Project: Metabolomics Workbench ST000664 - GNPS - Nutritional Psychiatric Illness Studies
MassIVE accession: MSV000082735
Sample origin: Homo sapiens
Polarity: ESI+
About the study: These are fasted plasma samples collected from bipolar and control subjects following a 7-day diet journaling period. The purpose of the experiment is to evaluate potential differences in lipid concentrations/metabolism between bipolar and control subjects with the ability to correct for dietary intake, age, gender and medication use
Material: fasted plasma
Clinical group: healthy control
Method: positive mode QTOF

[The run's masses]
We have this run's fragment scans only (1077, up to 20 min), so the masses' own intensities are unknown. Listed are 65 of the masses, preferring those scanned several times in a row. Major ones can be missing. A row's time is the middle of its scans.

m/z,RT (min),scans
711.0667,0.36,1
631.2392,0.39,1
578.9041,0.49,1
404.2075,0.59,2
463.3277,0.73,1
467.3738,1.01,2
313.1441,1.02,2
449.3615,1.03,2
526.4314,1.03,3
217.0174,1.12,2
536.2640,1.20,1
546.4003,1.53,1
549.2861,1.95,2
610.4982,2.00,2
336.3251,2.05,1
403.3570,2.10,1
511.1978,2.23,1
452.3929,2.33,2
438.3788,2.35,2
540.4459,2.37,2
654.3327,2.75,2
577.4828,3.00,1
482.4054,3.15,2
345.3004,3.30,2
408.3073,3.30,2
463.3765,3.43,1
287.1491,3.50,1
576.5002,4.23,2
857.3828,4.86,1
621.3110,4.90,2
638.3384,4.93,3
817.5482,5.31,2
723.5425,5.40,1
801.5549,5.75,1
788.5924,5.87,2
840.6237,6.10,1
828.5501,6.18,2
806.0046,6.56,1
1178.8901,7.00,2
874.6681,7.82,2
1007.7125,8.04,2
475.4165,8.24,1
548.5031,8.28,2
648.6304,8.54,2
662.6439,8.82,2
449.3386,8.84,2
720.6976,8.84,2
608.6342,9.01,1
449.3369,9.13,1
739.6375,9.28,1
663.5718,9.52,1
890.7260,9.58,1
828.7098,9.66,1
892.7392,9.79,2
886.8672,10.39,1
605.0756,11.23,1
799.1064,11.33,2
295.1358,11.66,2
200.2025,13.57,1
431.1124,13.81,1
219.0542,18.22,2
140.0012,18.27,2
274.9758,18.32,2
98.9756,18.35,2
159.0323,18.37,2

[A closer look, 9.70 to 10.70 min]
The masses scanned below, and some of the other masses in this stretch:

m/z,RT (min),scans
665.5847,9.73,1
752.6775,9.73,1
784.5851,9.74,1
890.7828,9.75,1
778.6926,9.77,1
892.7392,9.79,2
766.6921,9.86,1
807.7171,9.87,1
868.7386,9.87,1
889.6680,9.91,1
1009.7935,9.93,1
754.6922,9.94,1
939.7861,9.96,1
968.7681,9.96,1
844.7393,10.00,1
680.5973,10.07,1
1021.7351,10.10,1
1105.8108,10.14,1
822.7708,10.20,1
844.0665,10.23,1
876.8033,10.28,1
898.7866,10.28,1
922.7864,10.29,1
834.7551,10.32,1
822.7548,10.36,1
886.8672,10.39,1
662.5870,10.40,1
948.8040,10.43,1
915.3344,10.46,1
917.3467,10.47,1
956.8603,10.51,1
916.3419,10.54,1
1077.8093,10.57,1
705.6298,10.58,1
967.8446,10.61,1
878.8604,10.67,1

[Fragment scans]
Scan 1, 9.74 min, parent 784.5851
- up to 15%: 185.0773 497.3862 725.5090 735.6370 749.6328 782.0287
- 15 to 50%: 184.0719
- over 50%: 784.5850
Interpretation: Ion formula probably C44H83NO8P+.

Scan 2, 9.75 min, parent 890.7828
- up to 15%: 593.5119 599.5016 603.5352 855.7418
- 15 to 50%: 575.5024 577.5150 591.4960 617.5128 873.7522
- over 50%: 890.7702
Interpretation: Ion formula probably C55H104NO7+.
Fragment ions:
575.5024 C37H67O4+
603.5352 C39H71O4+
617.5128 C39H69O5+
855.7418 C55H99O6+
873.7522 C55H101O7+

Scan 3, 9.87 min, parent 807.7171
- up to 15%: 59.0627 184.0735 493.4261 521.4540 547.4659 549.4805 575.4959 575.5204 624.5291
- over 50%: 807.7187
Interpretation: Ion formula probably C49H95N2O6+. This ion alone may not settle the call.

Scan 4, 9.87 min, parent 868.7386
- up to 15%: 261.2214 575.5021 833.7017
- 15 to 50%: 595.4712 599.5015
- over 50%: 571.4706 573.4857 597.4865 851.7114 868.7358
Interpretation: triacylglycerol; TG 52:6; C55H94O6; [M+NH4]+.
Fragment ions:
261.2214 C18H29O+
571.4706 C37H63O4+
575.5021 C37H67O4+
595.4712 C39H63O4+
597.4865 C39H65O4+
833.7017 C55H93O5+
851.7114 C55H95O6+
868.7358 C55H98NO6+ (precursor)

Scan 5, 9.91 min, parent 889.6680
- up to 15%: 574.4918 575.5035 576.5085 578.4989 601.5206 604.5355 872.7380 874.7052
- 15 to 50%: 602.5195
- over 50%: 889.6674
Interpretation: Elutes with scan 4, and together they fit one molecule, C55H94O6, as [M+NH4]+ there and [M+K]+ here. So this ion is probably C55H94KO6+.
Fragment ions:
575.5035 C37H67O4+
576.5085 C39H69K+•
601.5206 C39H69O4+
602.5195 C41H71K+•
889.6674 C55H94KO6+ (precursor)

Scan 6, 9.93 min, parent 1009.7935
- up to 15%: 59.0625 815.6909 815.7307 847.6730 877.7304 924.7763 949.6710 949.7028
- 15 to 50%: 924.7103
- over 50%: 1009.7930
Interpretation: Ion formula probably C65H105N2O6+. This ion alone may not settle the call. Estimated probability 0.65.
Fragment ions:
924.7103 C60H94NO6+
1009.7930 C65H105N2O6+ (precursor)

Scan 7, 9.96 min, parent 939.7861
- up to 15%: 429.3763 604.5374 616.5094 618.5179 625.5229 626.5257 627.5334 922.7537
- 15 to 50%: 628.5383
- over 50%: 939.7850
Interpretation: Ion formula probably C59H104NO7+. The selected precursor is its M+1 isotope peak. Estimated probability 0.54.

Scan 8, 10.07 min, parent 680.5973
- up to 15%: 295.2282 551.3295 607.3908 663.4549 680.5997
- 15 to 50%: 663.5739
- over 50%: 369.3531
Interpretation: C45H78NO3+; most likely C45H74O3 as [M+NH4]+. No structure assigned. Estimated probability 0.98.
Fragment ions:
295.2282 C18H31O3+
369.3531 C27H45+
663.5739 C45H75O3+
680.5997 C45H78NO3+ (precursor)
Possible structures for C45H74O3 [M+NH4]+ (probability):
CCCCCc1oc(CCCCCCC(=O)OC2CCC3(C)C(=CCC4C3CCC3(C)C(C(C)CCCC(C)C)CCC43)C2)c(C)c1C: 14%
CCCc1oc(CCCCCCCCC(=O)OC2CCC3(C)C(=CCC4C3CCC3(C)C(C(C)CCCC(C)C)CCC43)C2)c(C)c1C: 10%
something else: 76%

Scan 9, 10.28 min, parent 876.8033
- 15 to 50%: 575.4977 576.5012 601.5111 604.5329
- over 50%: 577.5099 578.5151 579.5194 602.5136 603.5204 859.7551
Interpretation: Ion formula C55H106NO6+; adduct and structure open. A better scan would help confirm this. Estimated probability 0.98.
Fragment ions:
576.5012 C36H66NO4+
577.5099 C36H67NO4+•
578.5151 C36H68NO4+
603.5204 C38H69NO4+•
604.5329 C38H70NO4+

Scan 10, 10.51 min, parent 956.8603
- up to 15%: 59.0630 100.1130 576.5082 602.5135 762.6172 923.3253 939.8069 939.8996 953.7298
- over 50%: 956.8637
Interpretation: Ion formula probably C61H114NO6+. A better scan would help confirm this. Estimated probability 0.75.
Fragment ions:
602.5135 C38H68NO4+
956.8637 C61H114NO6+ (precursor)

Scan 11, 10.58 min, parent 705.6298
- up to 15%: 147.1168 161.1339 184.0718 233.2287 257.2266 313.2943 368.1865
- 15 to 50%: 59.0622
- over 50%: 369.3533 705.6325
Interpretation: Ion formula probably C47H81N2O2+. This ion alone may not settle the call. Estimated probability 0.55.
Fragment ions:
147.1168 C11H15+
161.1339 C12H17+
257.2266 C19H29+
369.3533 C27H45+
705.6325 C47H81N2O2+ (precursor)

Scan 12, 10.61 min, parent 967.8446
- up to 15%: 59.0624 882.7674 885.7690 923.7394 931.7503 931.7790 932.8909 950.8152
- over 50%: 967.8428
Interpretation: Ion formula probably C61H111N2O6+. This ion alone may not settle the call. Estimated probability 0.87.
Fragment ions:
882.7674 C60H100NO3+
950.8152 C61H108NO6+
967.8428 C61H111N2O6+ (precursor)

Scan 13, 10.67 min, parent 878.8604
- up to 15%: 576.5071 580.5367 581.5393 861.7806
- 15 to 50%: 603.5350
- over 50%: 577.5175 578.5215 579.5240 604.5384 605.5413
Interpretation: Ion formula probably C56H112NO5+.

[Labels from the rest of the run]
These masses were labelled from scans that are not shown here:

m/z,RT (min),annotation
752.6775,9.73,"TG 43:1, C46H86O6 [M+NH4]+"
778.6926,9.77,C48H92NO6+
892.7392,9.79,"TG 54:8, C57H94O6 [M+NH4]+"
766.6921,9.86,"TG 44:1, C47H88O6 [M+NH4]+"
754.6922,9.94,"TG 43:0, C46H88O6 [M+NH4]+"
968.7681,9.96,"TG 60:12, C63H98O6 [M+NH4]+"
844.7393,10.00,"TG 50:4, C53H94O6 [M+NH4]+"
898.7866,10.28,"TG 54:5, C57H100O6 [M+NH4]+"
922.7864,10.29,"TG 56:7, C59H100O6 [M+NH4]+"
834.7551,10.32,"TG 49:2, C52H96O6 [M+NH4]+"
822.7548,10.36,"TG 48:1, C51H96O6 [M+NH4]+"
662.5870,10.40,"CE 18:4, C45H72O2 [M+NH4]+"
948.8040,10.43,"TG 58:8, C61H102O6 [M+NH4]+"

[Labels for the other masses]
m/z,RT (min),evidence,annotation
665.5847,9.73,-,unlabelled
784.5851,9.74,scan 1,tentatively C44H83NO8P+
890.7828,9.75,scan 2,tentatively C55H104NO7+
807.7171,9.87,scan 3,tentatively C49H95N2O6+
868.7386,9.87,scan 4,"TG 52:6, C55H94O6 [M+NH4]+"
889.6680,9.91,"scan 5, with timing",probably [M+K]+ of the molecule that gives 868.7386 (TG 52:6)
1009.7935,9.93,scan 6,tentatively C65H105N2O6+
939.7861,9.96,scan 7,perhaps an isotope peak of C59H104NO7+
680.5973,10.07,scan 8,probably C45H74O3 [M+NH4]+
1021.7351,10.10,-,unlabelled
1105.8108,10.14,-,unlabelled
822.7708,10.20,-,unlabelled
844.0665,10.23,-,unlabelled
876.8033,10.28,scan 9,probably C55H106NO6+
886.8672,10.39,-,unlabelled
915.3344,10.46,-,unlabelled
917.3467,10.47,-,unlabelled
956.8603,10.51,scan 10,tentatively C61H114NO6+
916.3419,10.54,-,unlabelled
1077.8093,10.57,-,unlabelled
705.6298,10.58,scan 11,tentatively C47H81N2O2+
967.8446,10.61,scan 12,tentatively C61H111N2O6+
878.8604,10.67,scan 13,tentatively C56H112NO5+

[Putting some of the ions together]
- At 9.87 min, 2 masses probably come from one molecule, TG 52:6 (C55H94O6): 868.7386 [M+NH4]+ and 889.6680 [M+K]+.